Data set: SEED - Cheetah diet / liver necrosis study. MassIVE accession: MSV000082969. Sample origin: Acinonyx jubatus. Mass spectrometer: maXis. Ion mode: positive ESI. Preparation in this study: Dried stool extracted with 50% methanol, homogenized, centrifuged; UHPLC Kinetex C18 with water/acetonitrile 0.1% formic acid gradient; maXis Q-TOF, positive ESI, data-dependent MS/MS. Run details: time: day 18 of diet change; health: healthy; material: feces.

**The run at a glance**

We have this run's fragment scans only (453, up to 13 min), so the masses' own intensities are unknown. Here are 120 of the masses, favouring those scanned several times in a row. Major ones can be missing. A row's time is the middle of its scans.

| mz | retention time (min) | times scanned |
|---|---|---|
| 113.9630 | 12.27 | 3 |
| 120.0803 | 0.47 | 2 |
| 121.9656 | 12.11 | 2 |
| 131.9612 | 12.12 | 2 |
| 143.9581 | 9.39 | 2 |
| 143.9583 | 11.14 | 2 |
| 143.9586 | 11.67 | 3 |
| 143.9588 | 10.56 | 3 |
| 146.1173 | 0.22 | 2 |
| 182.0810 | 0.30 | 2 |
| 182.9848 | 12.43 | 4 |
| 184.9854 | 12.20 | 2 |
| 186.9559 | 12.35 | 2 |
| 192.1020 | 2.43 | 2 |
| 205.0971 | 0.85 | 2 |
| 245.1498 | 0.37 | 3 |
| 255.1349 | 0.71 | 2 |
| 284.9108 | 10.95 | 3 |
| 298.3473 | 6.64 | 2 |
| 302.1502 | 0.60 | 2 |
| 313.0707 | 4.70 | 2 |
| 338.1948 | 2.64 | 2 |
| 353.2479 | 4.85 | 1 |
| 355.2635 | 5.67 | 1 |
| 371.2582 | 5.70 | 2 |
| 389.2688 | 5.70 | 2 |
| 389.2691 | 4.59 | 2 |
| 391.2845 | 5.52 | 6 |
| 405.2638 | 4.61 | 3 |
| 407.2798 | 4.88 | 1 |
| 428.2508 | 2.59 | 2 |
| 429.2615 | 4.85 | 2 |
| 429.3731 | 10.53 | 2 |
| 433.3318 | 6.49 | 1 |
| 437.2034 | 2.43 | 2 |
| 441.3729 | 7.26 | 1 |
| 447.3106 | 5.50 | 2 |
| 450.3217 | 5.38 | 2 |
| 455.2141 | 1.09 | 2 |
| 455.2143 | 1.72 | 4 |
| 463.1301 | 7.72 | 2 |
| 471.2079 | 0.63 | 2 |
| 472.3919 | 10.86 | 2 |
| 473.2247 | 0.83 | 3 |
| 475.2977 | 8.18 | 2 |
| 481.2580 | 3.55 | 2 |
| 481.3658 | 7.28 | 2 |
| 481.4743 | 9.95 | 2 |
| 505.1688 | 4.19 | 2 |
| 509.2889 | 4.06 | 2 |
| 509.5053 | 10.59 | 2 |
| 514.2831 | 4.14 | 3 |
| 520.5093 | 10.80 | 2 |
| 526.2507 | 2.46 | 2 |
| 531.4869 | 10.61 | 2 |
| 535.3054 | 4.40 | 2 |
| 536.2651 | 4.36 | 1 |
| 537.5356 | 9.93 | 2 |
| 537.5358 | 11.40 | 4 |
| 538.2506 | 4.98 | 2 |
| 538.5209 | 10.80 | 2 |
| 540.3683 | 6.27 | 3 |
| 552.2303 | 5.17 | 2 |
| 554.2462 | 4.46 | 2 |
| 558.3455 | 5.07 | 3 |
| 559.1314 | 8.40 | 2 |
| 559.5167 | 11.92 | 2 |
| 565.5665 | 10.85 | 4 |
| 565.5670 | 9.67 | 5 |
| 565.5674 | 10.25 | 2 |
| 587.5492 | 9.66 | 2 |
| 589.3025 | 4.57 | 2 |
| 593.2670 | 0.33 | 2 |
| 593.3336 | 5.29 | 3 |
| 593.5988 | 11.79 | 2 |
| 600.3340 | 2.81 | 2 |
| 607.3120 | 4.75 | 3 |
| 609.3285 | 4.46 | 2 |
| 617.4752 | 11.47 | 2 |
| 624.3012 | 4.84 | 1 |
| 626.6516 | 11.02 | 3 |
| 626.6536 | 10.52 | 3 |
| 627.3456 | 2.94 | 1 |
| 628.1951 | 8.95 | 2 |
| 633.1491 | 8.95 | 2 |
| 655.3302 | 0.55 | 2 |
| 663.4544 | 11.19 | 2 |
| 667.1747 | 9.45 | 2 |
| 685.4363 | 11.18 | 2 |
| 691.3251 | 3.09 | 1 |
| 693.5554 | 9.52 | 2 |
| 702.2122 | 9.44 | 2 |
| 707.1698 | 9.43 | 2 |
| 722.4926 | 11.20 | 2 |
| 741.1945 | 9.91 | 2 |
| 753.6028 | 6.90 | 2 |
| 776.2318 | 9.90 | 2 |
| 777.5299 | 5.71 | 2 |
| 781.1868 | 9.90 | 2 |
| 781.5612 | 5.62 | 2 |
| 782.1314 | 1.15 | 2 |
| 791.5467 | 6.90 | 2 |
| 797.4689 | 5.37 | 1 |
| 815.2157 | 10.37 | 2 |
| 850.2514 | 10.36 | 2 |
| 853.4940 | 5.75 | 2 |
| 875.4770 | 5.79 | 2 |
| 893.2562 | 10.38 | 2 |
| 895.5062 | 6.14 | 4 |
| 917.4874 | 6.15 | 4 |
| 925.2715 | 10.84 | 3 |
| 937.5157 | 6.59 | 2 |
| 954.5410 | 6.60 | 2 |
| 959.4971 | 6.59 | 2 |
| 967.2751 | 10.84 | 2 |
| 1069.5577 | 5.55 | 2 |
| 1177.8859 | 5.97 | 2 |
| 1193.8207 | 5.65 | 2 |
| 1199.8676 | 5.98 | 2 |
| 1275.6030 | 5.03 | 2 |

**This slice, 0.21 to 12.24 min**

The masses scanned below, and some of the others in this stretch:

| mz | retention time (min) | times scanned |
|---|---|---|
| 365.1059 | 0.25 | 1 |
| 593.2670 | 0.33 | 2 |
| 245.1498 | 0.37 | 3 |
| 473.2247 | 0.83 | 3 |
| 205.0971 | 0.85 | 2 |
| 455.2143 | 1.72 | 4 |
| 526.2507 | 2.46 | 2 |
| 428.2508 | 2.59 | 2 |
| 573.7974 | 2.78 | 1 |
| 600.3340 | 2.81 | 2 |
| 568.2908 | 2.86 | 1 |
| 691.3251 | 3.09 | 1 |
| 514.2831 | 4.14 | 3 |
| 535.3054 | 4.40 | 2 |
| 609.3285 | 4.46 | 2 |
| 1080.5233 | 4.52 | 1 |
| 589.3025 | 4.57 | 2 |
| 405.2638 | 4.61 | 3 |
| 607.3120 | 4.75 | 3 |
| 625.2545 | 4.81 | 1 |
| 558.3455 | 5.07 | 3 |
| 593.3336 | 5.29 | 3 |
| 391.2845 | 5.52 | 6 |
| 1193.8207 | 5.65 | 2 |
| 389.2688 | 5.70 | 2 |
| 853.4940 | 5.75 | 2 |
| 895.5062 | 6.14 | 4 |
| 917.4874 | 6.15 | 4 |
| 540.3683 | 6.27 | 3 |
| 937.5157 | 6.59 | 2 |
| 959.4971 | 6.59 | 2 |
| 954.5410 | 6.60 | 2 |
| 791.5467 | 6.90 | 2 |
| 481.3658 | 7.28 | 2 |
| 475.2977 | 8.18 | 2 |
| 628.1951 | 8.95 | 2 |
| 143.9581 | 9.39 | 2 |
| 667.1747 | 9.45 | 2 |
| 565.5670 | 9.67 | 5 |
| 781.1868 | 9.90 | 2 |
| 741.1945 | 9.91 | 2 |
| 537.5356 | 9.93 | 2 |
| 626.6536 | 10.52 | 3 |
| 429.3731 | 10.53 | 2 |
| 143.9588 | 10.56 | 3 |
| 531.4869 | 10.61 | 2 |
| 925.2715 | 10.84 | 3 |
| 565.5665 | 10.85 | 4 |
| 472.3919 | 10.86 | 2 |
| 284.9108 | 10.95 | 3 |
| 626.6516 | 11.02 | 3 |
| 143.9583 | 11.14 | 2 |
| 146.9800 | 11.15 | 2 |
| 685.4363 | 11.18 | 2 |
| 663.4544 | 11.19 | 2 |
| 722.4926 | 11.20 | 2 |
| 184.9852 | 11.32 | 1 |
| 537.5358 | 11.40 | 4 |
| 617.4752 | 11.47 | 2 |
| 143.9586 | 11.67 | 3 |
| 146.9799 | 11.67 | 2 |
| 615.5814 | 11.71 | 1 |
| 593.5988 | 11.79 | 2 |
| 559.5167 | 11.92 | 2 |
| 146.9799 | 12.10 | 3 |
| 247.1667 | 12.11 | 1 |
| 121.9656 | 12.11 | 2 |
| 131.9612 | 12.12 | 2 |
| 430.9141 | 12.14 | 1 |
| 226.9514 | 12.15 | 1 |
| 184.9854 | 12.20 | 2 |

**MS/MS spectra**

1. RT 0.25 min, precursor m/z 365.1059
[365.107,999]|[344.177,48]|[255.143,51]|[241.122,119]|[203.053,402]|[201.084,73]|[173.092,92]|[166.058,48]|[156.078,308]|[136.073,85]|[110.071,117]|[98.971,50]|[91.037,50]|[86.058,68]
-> Best ion formula, uncertain: C12H22NaO11+. (p = 0.71).
Peak assignments: 203.053 = C6H12NaO6+ (C6H10O5 lost); 365.107 = C12H22NaO11+ precursor

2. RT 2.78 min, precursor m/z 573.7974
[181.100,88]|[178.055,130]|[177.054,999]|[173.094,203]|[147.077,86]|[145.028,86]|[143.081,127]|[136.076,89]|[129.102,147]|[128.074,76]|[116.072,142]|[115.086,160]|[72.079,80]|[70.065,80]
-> Small ions: 143.081 C6H11N2O2+, 136.076 C8H10NO+, 129.102 C6H13N2O+, 70.065 C4H8N+.

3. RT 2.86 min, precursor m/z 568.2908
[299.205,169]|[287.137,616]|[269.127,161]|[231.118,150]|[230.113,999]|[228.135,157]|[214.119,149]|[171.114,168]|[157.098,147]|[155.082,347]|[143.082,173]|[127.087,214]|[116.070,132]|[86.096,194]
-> Small ions: 155.082 C7H11N2O2+, 143.082 C6H11N2O2+, 116.070 C5H10NO2+, 86.096 C5H12N+. Possible markers: 86.096 (leucine or isoleucine immonium).

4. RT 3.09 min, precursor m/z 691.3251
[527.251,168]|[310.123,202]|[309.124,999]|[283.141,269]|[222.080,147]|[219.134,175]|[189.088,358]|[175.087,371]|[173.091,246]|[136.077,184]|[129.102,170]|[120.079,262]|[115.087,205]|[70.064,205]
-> Small ions: 173.091 C7H13N2O3+, 129.102 C6H13N2O+, 115.087 C5H11N2O+, 70.064 C4H8N+. Possible markers: 70.064 (proline immonium).

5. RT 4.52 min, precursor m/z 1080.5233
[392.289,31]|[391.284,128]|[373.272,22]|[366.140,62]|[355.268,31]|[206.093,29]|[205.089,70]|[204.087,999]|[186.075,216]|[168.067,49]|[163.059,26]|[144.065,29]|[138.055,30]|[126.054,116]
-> Best ion formula, uncertain: C50H82NO24+. (p = 0.70).
Peak assignments: 126.054 = C6H8NO2+; 186.075 = C8H12NO4+; 204.087 = C8H14NO5+; 391.284 = C24H39O4+

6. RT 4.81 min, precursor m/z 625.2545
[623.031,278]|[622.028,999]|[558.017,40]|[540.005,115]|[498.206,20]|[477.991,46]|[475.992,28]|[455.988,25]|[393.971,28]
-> Best ion formula, uncertain: C36H37N2O8+. Much of the strong signal is not assigned to this ion.

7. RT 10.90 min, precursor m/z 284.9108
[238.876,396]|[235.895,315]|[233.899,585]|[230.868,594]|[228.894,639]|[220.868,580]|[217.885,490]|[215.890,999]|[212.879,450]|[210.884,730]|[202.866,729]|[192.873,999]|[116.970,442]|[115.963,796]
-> Likely inorganic or metal-containing ion. (p = 0.80)

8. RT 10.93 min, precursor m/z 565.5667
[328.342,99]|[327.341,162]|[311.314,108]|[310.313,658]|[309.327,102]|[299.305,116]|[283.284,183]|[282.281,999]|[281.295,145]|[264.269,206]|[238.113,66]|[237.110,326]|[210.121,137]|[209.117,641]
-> Composition C36H73N2O2+; not identified further. This scan alone may not settle the call.

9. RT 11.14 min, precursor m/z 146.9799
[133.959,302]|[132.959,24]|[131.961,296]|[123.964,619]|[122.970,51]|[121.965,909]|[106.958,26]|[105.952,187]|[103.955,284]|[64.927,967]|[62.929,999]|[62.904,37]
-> Likely inorganic or metal-containing ion. (p = 0.80)

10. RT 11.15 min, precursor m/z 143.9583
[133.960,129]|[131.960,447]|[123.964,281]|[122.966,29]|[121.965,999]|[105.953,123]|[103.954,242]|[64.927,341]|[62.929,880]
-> Likely inorganic or metal-containing ion. (p = 0.80)

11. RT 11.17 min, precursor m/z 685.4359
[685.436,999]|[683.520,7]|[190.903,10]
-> Likely siloxane background ion. This scan alone may not settle the call. (p = 0.93)

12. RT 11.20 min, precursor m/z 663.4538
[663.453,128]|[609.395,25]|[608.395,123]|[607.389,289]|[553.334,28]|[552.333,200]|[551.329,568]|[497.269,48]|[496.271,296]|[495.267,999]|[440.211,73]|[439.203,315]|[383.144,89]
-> Tris(2,4-di-tert-butylphenyl)phosphate, C42H63O4P, [M+H]+, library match (level 2). SMILES CC(C)(C)c1ccc(OP(=O)(Oc2ccc(C(C)(C)C)cc2C(C)(C)C)Oc2ccc(C(C)(C)C)cc2C(C)(C)C)c(C(C)(C)C)c1 A positional isomer or stereoisomer could give the same spectrum. Compound class: Organic phosphoric acids and derivatives.
Peak assignments: 439.203 = C26H32O4P+; 551.329 = C34H48O4P+ (C8H16 lost); 607.389 = C38H56O4P+ (C4H8 lost); 663.453 = C42H64O4P+ precursor

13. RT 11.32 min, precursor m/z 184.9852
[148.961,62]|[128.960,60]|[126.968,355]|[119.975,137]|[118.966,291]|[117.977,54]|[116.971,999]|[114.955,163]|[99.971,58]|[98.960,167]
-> Likely inorganic or metal-containing ion. (p = 0.80)

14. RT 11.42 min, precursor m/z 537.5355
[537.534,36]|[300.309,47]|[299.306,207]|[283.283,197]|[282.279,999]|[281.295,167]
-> Tentatively N-[2-(hexadecanoylamino)ethyl]hexadecanamide, CCCCCCCCCCCCCCCC(=O)NCCNC(=O)CCCCCCCCCCCCCCC or a related isomer (C34H68N2O2, [M+H]+). (p = 0.68).
Peak assignments: 281.295 = C18H37N2+; 282.279 = C18H36NO+; 299.306 = C18H39N2O+; 537.534 = C34H69N2O2+ precursor

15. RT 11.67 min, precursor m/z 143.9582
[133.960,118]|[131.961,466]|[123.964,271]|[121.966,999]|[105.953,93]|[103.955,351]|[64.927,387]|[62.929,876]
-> Likely inorganic or metal-containing ion. (p = 0.80)

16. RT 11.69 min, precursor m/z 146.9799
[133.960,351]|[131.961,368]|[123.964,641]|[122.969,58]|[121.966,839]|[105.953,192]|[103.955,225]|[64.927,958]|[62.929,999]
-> Likely inorganic or metal-containing ion. (p = 0.80)

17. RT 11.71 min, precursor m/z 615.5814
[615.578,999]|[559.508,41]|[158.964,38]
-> Likely inorganic or metal-containing ion. This scan alone may not settle the call. (p = 0.78)

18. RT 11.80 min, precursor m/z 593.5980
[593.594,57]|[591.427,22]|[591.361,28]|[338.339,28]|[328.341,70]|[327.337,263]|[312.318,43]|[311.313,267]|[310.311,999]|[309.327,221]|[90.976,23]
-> Composition C38H77N2O2+; not identified further.

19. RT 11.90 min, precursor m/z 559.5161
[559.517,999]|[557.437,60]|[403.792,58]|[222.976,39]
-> Likely inorganic or metal-containing ion. This scan alone may not settle the call. (p = 0.78)

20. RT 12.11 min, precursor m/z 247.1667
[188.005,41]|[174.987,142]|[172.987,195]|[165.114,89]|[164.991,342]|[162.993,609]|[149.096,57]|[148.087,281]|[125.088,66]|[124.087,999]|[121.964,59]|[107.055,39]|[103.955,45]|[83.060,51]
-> Best ion formula, uncertain: C12H19N6+. Much of the strong signal is not assigned to this ion.

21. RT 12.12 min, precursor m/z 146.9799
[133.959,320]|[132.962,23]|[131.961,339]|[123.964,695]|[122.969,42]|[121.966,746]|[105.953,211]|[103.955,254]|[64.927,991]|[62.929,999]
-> Likely inorganic or metal-containing ion. (p = 0.80)

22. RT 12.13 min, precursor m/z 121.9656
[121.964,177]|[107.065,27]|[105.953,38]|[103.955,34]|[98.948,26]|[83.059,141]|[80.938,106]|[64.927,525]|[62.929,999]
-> Likely inorganic or metal-containing ion. (p = 0.80)

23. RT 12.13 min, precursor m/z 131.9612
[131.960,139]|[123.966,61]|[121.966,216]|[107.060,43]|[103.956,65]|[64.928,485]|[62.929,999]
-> Likely inorganic or metal-containing ion. (p = 0.80)

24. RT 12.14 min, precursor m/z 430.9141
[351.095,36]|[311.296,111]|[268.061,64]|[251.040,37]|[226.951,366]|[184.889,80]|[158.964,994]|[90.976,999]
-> Likely salt cluster ion. (p = 0.84)

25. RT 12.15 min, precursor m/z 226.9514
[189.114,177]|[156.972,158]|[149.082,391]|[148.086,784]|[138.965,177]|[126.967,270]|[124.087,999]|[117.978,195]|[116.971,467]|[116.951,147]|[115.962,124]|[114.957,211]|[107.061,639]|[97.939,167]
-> Likely salt cluster ion. This scan alone may not settle the call. (p = 0.78)

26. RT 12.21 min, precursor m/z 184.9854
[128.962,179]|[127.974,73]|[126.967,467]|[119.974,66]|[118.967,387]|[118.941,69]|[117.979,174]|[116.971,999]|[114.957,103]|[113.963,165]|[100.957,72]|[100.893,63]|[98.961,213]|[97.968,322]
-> Likely inorganic or metal-containing ion. (p = 0.80)

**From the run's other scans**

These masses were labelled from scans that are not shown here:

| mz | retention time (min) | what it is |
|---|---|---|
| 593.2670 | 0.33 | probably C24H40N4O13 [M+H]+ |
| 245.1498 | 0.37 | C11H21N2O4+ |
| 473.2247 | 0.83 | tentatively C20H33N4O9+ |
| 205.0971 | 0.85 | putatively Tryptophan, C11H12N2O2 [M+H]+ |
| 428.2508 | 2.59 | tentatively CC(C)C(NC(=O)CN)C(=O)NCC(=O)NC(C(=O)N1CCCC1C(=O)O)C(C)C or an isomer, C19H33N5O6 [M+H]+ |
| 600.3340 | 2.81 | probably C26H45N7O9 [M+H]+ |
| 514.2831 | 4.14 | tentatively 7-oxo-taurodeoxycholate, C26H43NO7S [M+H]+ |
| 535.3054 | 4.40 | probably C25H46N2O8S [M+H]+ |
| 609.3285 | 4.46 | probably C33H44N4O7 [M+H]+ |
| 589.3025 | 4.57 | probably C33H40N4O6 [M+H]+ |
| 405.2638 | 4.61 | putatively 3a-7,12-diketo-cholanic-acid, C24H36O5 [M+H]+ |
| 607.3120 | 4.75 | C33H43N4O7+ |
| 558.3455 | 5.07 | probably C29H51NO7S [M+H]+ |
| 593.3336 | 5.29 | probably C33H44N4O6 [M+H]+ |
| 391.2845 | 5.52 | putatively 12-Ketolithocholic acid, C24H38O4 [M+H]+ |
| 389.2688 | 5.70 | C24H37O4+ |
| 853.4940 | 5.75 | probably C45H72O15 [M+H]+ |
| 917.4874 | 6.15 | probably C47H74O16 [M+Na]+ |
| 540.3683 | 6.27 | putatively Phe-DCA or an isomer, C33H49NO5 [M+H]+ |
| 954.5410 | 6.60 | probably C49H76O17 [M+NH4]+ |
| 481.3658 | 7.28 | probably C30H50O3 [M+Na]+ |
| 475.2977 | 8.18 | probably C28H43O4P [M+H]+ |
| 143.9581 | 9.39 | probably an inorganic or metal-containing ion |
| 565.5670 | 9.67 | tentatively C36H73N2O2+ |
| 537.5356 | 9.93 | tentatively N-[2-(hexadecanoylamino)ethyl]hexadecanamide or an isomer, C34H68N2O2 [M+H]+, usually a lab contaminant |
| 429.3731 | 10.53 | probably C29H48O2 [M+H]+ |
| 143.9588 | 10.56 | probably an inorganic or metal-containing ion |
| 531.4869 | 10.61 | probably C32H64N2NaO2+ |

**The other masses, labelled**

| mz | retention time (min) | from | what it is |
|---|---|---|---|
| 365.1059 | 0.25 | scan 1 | tentatively C12H22NaO11+ |
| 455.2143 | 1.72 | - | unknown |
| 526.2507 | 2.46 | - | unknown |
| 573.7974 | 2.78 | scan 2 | unknown |
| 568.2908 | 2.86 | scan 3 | unknown |
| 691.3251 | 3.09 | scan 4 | unknown |
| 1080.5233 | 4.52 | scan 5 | tentatively C50H82NO24+ |
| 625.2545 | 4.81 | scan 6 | tentatively C36H37N2O8+ (the spectrum may be mixed) |
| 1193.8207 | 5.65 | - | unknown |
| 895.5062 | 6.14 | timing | probably [M+H]+ of the molecule that gives 917.4874 (C47H74O16) |
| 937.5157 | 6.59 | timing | probably [M+H]+ of the molecule that gives 954.5410 (C49H76O17) |
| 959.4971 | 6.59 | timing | probably [M+Na]+ of the molecule that gives 954.5410 (C49H76O17) |
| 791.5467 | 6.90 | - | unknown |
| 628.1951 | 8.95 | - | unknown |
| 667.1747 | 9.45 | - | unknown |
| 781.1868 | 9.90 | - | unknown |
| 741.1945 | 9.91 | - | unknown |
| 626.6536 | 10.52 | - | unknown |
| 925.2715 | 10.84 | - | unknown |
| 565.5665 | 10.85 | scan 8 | probably C36H73N2O2+ |
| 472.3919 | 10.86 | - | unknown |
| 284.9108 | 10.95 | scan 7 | probably an inorganic or metal-containing ion |
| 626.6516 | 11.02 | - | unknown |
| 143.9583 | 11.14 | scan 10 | probably an inorganic or metal-containing ion |
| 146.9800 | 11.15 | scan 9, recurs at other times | probably an inorganic or metal-containing ion (perhaps background, or a peak's tail) |
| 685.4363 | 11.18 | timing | probably [M+Na]+ of the molecule that gives 663.4544 (putatively Tris(2,4-di-tert-butylphenyl)phosphate), usually a lab contaminant |
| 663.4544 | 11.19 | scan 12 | putatively Tris(2,4-di-tert-butylphenyl)phosphate, C42H63O4P [M+H]+, usually a lab contaminant |
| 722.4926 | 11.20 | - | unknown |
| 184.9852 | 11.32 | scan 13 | probably an inorganic or metal-containing ion |
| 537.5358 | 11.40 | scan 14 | tentatively N-[2-(hexadecanoylamino)ethyl]hexadecanamide or an isomer, C34H68N2O2 [M+H]+, usually a lab contaminant |
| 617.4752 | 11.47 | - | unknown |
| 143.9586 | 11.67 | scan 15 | probably an inorganic or metal-containing ion |
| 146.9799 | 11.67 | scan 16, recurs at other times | probably an inorganic or metal-containing ion (perhaps background, or a peak's tail) |
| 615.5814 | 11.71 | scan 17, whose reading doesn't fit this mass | unknown |
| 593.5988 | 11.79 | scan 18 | probably C38H77N2O2+ |
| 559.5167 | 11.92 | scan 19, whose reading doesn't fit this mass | unknown |
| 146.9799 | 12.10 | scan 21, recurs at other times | probably an inorganic or metal-containing ion (perhaps background, or a peak's tail) |
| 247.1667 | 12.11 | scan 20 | tentatively C12H19N6+ (the spectrum may be mixed) |
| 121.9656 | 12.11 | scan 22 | probably an inorganic or metal-containing ion |
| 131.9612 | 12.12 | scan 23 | probably an inorganic or metal-containing ion |
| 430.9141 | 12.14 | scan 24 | probably a salt cluster ion |
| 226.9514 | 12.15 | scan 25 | probably a salt cluster ion |
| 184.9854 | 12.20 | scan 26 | probably an inorganic or metal-containing ion |

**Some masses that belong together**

- At 6.15 min, 2 masses probably come from one molecule, C47H74O16: 917.4874 [M+Na]+ and 895.5062 [M+H]+.
- At 6.60 min, 3 masses probably come from one molecule, C49H76O17: 954.5410 [M+NH4]+, 937.5157 [M+H]+ and 959.4971 [M+Na]+.
- At 11.19 min, 2 masses probably come from one molecule, putatively Tris(2,4-di-tert-butylphenyl)phosphate (C42H63O4P), usually a lab contaminant: 663.4544 [M+H]+ and 685.4363 [M+Na]+.